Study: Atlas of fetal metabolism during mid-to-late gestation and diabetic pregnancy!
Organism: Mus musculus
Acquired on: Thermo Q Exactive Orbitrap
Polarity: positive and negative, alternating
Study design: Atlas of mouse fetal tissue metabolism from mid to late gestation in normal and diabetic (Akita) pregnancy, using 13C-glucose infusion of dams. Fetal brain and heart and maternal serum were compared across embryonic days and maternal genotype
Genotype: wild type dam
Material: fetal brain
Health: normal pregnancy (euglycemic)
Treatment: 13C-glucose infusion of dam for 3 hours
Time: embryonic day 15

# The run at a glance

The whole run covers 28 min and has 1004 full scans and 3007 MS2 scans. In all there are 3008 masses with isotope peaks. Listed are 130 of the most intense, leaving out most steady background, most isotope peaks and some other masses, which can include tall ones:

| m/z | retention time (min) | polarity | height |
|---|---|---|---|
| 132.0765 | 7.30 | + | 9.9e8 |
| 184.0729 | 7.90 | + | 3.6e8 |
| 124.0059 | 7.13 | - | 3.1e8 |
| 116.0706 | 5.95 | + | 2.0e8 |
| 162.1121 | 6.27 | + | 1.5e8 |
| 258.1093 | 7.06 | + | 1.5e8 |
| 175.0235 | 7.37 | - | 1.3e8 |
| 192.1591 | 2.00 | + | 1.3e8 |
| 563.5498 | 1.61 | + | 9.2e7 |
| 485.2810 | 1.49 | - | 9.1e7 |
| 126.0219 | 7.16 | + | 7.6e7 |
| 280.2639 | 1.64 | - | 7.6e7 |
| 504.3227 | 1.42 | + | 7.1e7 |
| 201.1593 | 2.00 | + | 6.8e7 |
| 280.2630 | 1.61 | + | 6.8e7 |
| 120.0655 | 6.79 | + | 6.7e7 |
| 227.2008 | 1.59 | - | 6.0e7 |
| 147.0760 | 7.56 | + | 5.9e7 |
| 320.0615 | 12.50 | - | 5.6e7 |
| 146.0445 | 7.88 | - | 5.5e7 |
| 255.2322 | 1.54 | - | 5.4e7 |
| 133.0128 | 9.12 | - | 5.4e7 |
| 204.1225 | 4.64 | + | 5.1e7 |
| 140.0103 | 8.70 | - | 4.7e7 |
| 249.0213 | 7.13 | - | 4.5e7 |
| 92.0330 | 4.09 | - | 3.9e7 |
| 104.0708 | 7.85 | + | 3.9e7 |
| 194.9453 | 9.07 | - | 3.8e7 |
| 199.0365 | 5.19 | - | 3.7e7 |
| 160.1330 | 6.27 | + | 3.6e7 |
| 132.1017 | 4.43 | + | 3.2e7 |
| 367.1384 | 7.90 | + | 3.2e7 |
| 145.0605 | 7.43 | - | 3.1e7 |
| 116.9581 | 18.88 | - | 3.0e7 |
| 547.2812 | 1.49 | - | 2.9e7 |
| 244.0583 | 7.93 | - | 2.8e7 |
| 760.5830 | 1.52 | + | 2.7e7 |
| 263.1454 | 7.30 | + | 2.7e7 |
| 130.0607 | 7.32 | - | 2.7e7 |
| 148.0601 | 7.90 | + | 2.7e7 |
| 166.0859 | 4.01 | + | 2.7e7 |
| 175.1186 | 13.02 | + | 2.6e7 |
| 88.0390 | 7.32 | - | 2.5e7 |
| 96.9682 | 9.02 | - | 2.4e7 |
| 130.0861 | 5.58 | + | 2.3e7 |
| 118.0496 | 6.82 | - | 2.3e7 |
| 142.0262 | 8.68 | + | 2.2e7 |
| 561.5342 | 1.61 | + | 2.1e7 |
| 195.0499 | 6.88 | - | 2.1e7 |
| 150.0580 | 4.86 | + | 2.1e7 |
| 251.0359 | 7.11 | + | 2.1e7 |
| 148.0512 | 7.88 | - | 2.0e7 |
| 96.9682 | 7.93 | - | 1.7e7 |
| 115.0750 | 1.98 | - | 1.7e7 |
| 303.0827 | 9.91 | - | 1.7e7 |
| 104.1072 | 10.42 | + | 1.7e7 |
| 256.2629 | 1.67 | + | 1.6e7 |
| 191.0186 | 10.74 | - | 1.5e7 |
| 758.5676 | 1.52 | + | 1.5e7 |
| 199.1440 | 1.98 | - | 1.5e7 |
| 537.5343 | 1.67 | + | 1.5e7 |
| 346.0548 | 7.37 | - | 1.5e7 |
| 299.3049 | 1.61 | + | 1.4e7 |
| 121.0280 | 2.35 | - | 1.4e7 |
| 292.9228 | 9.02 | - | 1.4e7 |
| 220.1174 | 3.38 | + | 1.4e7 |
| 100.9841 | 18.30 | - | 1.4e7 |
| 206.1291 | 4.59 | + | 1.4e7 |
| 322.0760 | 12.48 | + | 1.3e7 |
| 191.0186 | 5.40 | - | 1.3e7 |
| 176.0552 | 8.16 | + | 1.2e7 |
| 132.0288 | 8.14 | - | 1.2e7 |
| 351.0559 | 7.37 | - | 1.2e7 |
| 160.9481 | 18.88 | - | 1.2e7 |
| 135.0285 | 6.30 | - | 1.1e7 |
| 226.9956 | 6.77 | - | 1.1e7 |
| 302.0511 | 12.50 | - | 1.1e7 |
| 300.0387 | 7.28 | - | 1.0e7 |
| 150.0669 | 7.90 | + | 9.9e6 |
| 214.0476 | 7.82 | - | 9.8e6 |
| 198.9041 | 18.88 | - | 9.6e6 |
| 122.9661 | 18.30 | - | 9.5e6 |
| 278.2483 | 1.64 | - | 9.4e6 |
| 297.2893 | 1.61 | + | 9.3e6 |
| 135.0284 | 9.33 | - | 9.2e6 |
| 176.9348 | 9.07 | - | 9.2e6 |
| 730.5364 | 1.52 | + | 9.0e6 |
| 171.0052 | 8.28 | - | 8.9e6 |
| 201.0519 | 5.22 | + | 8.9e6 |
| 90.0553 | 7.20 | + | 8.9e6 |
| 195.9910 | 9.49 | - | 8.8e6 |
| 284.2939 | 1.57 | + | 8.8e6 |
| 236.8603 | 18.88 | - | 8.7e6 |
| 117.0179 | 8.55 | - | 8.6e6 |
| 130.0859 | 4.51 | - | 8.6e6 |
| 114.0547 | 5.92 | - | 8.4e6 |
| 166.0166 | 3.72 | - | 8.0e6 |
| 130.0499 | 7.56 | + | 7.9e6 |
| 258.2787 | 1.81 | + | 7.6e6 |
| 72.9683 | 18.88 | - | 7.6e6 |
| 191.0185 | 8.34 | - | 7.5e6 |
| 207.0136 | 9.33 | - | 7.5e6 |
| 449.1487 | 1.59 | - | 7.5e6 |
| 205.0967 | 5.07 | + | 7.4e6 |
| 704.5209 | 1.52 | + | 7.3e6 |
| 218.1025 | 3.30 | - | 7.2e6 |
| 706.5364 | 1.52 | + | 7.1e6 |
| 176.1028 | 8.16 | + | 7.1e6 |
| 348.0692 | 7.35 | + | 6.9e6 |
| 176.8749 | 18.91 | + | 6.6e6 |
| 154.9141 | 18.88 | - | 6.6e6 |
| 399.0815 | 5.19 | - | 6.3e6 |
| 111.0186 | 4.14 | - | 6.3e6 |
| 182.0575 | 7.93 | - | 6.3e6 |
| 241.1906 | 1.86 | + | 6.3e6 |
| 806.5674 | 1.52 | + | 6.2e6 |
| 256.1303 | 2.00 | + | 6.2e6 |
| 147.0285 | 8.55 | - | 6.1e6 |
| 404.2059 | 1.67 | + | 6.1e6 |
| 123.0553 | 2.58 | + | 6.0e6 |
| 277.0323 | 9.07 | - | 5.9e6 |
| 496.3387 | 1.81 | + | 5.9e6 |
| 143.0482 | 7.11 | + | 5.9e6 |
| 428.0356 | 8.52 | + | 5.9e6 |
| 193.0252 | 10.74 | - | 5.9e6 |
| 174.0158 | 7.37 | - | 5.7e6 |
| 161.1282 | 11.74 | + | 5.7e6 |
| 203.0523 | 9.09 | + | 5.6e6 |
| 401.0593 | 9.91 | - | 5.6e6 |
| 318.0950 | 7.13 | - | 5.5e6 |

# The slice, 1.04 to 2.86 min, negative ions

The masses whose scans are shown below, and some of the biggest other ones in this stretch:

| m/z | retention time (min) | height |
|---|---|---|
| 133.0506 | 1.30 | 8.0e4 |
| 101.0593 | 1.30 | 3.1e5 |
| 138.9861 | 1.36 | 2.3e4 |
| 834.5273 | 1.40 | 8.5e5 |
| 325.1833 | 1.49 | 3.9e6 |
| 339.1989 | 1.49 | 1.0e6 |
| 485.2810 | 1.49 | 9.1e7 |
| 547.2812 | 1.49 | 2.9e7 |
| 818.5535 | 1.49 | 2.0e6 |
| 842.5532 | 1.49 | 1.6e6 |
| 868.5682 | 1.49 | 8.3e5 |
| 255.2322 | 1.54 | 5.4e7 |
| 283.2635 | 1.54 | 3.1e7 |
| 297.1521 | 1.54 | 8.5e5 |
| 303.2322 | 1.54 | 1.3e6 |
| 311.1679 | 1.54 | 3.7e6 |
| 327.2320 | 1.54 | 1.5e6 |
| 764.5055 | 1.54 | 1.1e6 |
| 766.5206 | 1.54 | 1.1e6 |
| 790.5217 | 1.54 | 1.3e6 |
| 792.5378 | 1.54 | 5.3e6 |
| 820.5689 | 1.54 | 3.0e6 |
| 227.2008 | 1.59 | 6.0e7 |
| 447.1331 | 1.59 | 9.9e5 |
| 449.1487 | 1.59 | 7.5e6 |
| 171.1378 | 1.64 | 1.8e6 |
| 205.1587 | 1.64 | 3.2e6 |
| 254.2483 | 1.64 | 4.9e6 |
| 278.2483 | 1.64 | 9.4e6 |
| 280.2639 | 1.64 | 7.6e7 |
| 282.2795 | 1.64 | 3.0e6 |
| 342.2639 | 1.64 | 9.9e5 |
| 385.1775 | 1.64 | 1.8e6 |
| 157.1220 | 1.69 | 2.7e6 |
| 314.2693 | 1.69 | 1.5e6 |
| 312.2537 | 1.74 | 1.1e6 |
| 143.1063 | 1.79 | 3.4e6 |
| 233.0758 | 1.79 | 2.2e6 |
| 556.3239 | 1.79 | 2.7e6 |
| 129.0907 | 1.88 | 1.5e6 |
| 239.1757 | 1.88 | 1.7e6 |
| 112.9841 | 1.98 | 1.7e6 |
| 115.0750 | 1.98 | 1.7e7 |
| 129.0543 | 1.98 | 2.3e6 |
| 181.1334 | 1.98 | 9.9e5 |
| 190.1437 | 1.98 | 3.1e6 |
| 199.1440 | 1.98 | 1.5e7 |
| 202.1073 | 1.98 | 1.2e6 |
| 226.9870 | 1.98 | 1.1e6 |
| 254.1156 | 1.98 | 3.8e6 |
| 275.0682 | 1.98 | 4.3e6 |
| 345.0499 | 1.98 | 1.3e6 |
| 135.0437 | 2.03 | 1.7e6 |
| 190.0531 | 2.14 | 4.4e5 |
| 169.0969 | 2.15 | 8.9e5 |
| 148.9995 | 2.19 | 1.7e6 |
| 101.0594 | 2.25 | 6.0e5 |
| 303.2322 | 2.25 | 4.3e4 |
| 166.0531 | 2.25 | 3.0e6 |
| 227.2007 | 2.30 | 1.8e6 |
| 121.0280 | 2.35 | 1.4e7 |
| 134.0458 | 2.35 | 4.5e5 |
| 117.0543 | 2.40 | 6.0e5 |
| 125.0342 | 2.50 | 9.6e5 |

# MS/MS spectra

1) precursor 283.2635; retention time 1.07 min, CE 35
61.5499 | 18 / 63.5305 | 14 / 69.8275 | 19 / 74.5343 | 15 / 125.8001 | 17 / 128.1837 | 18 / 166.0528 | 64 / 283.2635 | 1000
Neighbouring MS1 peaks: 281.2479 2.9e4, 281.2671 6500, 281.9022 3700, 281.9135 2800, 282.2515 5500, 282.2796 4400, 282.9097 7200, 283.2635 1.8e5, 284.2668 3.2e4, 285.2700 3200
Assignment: Composition C18H35O2-; not identified further. This scan alone may not settle the call.

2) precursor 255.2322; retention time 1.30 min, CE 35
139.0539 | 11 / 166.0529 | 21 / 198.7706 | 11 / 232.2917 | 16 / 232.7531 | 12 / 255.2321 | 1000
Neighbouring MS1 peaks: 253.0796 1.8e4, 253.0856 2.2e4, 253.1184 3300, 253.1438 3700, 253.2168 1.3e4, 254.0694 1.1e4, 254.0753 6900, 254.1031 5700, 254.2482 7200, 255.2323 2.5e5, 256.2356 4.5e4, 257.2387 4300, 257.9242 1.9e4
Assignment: Best ion formula, uncertain: C16H31O2-.

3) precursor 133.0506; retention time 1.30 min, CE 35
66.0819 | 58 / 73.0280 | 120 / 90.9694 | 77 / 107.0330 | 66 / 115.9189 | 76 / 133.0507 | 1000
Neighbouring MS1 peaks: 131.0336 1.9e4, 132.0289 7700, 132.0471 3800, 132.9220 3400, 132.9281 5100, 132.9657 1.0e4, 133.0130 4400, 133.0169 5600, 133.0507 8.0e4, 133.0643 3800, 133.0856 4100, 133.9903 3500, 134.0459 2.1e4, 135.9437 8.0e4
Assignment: Best ion formula, uncertain: C5H9O4-. This scan alone may not settle the call.

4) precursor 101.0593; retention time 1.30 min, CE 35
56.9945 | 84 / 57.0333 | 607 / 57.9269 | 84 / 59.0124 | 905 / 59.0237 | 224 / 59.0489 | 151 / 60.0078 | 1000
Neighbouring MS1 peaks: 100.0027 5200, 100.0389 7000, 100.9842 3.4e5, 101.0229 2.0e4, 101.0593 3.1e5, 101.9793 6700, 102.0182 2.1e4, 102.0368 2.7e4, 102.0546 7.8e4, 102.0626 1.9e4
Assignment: Losses from the precursor: C3H6 to 59.0124. The spectrum may be mixed.

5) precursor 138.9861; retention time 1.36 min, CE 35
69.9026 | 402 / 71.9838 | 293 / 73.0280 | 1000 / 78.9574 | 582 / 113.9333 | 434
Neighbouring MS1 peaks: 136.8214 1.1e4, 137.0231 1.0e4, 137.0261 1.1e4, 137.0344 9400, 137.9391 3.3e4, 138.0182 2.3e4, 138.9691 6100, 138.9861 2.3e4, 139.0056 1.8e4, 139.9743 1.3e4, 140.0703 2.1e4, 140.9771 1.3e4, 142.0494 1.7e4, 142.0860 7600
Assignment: Likely inorganic or metal-containing ion. (p = 0.65) The spectrum may be mixed.

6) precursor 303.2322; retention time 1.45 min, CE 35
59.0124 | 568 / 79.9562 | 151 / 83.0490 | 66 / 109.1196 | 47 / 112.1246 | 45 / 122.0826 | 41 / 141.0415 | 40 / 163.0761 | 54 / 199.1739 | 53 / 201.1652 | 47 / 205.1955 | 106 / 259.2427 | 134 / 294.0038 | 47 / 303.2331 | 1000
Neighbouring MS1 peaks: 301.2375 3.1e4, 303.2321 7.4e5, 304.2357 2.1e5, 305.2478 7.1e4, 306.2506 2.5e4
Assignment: Composition C20H31O2-; not identified further.

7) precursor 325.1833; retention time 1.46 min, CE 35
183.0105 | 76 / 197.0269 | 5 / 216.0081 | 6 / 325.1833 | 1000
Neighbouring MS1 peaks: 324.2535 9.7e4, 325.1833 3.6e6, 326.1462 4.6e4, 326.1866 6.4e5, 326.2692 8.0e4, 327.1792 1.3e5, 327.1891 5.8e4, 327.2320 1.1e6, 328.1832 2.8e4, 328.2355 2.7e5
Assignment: Composition C18H29O3S-; not identified further. This scan alone may not settle the call.

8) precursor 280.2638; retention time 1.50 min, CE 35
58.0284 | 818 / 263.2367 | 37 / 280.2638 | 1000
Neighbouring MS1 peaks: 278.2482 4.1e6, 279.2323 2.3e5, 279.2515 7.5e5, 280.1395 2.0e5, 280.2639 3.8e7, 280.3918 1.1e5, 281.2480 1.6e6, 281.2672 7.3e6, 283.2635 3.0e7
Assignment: Composition C18H34NO-; not identified further.

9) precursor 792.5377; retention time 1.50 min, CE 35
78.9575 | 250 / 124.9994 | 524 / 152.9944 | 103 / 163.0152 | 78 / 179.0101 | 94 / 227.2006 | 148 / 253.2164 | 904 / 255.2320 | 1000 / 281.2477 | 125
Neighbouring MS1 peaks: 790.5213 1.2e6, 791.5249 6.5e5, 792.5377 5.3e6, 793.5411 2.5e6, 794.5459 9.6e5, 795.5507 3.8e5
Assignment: [M-H]- of C41H80NO11P; a weak lead is CCCCCCCCCCCCCCCC(=O)OCC(COP(=O)(O)OCCNC(=O)OCCOC)OC(=O)CCCCCCCCCCCCCCC or something close to it. (p = 0.51).
Peak assignments: 281.2477 C18H33O2-; 255.2320 C16H31O2-; 253.2164 C16H29O2-; 227.2006 C14H27O2-

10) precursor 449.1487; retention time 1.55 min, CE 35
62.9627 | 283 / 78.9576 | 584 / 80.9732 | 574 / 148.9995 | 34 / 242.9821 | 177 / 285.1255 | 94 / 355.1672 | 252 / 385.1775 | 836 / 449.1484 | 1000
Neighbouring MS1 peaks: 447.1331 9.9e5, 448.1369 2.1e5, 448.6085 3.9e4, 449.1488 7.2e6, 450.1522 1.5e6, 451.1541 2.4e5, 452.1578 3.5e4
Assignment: Likely formula C19H32O8P2 ([M-H]-, ion C19H31O8P2-).

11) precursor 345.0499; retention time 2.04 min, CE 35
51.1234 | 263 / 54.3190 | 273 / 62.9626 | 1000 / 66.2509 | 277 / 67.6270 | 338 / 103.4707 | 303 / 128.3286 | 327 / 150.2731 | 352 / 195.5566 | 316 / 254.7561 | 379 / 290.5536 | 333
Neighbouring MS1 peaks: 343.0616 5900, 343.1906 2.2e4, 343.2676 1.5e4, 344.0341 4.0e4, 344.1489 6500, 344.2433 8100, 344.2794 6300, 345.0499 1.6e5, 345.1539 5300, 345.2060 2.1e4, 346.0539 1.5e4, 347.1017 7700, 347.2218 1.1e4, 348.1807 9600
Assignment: Likely inorganic or metal-containing ion. This scan alone may not settle the call. (p = 0.78)

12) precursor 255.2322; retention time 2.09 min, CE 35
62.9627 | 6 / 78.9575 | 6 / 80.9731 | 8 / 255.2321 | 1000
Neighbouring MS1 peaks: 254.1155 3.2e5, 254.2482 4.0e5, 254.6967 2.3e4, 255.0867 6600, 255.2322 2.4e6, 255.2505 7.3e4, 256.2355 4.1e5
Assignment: Composition C16H31O2-; not identified further. This scan alone may not settle the call.

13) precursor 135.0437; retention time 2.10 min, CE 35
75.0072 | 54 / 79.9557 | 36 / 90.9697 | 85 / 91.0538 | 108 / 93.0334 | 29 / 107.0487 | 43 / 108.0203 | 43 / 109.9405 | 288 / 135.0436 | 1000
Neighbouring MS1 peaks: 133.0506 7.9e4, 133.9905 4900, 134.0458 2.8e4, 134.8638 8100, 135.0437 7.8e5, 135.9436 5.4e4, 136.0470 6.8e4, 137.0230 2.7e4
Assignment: Losses from the precursor: CO to 107.0487, C2H2O to 93.0334, CO2 to 91.0538. Fragments with one fitting formula: 108.0203 C4H2N3O-.

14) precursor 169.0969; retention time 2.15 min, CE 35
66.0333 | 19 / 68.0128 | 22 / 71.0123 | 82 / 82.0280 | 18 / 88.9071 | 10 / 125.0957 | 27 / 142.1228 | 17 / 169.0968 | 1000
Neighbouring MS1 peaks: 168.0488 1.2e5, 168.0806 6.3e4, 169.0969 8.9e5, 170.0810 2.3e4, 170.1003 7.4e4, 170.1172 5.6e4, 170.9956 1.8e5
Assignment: Best ion formula, uncertain: C8H13N2O2-. The call may need more than this one scan.

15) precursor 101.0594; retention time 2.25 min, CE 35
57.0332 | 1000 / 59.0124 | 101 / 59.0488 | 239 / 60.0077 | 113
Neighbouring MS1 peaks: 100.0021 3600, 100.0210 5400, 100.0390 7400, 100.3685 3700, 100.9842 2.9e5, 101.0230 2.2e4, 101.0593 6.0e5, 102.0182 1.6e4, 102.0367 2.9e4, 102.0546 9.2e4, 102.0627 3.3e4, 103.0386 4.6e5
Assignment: Losses from the precursor: C2H2O to 59.0488, C3H6 to 59.0124.

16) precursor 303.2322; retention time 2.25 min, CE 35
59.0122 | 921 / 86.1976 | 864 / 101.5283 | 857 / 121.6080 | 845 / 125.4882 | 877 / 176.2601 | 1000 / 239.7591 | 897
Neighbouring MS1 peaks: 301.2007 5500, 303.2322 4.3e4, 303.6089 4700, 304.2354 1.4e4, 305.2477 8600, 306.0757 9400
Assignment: Best ion formula, uncertain: C20H31O2-. This scan alone may not settle the call. Some main peaks are unassigned, so the spectrum may be mixed.

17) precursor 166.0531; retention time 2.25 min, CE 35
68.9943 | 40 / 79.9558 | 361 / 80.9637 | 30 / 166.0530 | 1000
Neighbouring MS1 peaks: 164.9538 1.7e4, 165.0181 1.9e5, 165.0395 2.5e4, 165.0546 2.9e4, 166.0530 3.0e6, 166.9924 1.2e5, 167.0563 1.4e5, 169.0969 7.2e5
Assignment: Likely inorganic or metal-containing ion. This scan alone may not settle the call. (p = 0.78)

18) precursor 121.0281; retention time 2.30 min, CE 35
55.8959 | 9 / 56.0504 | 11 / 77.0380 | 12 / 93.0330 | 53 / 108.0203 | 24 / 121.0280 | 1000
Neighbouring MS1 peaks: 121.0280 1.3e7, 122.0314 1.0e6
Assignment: Losses from the precursor: CO to 93.0330, CO2 to 77.0380. Fragments with one fitting formula: 108.0203 C4H2N3O-, 56.0504 C3H6N-.

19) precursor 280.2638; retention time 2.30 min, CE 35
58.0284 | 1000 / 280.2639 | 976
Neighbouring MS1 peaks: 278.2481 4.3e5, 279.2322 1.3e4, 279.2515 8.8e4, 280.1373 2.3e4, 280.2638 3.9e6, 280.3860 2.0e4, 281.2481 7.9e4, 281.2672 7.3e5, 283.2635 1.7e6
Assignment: Likely formula C18H35NO ([M-H]-, ion C18H34NO-).

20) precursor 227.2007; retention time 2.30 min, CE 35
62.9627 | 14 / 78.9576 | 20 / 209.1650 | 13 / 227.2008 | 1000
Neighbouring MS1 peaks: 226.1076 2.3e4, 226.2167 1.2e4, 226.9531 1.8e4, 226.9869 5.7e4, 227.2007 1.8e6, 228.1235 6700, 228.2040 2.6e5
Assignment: Best ion formula, uncertain: C14H27O2-. This scan alone may not settle the call.

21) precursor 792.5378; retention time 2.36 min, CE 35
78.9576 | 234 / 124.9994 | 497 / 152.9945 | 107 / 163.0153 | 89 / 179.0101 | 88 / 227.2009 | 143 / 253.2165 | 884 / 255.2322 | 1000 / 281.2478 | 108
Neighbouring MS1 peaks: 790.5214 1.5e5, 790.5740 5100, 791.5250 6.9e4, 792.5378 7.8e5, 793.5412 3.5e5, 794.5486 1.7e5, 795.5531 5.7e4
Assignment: [M-H]- of C41H80NO11P; a weak lead is CCCCCCCCCCCCCCCC(=O)OCC(COP(=O)(O)OCCNC(=O)OCCOC)OC(=O)CCCCCCCCCCCCCCC or something close to it. (p = 0.51).
Peak assignments: 281.2478 C18H33O2-; 255.2322 C16H31O2-; 253.2165 C16H29O2-; 227.2009 C14H27O2-

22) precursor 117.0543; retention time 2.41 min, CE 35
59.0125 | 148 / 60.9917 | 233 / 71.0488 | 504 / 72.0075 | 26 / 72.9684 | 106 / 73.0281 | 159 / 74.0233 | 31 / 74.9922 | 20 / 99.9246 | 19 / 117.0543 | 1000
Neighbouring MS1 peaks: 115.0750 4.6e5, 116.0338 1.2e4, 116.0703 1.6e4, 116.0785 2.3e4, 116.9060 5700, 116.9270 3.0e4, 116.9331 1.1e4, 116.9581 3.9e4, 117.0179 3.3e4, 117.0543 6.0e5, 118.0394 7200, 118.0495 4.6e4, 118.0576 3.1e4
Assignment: Losses from the precursor: CH2O2 to 71.0488, C4H8 to 60.9917.

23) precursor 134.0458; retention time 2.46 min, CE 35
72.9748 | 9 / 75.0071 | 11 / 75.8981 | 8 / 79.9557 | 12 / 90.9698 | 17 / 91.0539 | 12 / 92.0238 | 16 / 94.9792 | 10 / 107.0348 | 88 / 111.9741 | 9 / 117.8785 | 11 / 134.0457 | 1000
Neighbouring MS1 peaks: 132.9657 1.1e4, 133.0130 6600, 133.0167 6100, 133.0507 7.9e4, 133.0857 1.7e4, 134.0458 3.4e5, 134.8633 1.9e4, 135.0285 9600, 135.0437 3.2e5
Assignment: Composition C4H8NO4-; not identified further. This scan alone may not settle the call.

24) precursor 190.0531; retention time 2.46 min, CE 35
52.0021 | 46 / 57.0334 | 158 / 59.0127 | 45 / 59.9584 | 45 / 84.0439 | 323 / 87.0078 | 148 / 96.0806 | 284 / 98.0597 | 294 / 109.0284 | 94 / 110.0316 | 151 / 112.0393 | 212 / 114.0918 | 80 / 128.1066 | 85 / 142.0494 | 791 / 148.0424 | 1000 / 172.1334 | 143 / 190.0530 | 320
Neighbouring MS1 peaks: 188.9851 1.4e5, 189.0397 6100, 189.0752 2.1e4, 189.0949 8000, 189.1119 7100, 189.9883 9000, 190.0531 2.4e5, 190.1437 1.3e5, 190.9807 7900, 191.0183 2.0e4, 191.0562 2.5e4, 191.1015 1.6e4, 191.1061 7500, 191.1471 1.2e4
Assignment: Best ion formula, uncertain: C7H12NO3S-. Another ion of the same compound would help confirm this.

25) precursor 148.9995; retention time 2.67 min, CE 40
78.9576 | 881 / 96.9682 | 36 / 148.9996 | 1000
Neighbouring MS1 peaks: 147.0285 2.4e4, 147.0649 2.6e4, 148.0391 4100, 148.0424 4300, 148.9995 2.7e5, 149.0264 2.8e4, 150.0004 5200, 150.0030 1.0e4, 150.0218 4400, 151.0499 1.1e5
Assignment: Best ion formula, uncertain: C4H6O4P-.

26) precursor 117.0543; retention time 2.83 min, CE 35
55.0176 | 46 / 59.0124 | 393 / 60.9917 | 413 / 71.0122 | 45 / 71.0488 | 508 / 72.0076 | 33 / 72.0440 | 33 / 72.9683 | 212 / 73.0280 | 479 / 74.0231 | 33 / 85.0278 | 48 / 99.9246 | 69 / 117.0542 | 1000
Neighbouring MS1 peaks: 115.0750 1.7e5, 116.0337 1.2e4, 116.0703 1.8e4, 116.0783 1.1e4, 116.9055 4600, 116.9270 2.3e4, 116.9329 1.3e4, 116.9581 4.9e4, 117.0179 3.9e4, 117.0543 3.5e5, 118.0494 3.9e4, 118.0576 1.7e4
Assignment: Losses from the precursor: CH2O2 to 71.0488, C4H8 to 60.9917.

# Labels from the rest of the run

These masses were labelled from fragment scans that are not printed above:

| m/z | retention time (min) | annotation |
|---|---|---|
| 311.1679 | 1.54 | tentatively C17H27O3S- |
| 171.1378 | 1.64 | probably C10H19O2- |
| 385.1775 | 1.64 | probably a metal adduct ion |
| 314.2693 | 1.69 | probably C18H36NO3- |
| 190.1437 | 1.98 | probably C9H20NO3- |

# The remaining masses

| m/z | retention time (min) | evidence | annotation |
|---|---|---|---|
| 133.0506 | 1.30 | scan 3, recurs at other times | tentatively C5H9O4- (perhaps background, or a peak's tail) |
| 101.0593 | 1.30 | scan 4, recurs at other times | unknown (perhaps background, or a peak's tail) |
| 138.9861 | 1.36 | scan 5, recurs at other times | probably an inorganic or metal-containing ion (perhaps background, or a peak's tail) |
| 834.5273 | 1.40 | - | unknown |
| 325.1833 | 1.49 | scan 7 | probably C18H29O3S- |
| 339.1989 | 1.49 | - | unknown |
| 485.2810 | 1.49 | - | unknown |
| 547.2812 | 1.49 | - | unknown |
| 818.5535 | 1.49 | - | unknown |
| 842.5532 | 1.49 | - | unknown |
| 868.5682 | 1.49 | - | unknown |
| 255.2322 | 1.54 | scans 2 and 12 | tentatively C16H31O2- |
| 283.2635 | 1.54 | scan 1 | probably C18H35O2- |
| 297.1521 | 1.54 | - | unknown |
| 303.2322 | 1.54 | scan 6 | probably C20H31O2- |
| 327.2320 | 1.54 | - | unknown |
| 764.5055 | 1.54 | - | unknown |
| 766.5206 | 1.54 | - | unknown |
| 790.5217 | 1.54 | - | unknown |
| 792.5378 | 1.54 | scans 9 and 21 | tentatively CCCCCCCCCCCCCCCC(=O)OCC(COP(=O)(O)OCCNC(=O)OCCOC)OC(=O)CCCCCCCCCCCCCCC or an isomer, C41H80NO11P [M-H]- |
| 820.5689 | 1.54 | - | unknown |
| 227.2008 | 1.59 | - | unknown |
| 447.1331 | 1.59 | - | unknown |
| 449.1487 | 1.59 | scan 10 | probably C19H32O8P2 [M-H]- |
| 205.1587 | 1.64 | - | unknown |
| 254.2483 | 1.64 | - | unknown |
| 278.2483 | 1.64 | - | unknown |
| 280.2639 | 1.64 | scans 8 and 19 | probably C18H35NO [M-H]- |
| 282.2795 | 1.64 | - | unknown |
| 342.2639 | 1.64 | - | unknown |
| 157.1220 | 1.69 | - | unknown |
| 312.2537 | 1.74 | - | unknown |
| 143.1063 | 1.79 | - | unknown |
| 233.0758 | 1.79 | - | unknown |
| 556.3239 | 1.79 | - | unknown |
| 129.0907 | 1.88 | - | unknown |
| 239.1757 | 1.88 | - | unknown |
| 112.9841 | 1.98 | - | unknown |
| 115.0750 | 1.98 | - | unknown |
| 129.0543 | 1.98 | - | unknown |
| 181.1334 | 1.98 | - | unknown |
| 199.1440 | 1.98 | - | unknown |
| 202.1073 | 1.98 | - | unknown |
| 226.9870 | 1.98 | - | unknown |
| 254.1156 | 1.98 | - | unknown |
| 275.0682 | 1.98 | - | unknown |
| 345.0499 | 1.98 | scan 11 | probably an inorganic or metal-containing ion |
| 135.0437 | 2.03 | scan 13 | unknown |
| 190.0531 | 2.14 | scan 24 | tentatively C7H12NO3S- |
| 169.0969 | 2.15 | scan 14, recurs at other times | tentatively C8H13N2O2- (perhaps background, or a peak's tail) |
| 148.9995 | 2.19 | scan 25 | tentatively C4H6O4P- |
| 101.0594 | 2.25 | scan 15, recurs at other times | unknown (perhaps background, or a peak's tail) |
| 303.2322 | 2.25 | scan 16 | tentatively C20H31O2- (the spectrum may be mixed) |
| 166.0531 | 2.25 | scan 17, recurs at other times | probably an inorganic or metal-containing ion (perhaps background, or a peak's tail) |
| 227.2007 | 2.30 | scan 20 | tentatively C14H27O2- |
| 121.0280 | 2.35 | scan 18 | unknown |
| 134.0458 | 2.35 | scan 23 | probably C4H8NO4- |
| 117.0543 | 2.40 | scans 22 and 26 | unknown |
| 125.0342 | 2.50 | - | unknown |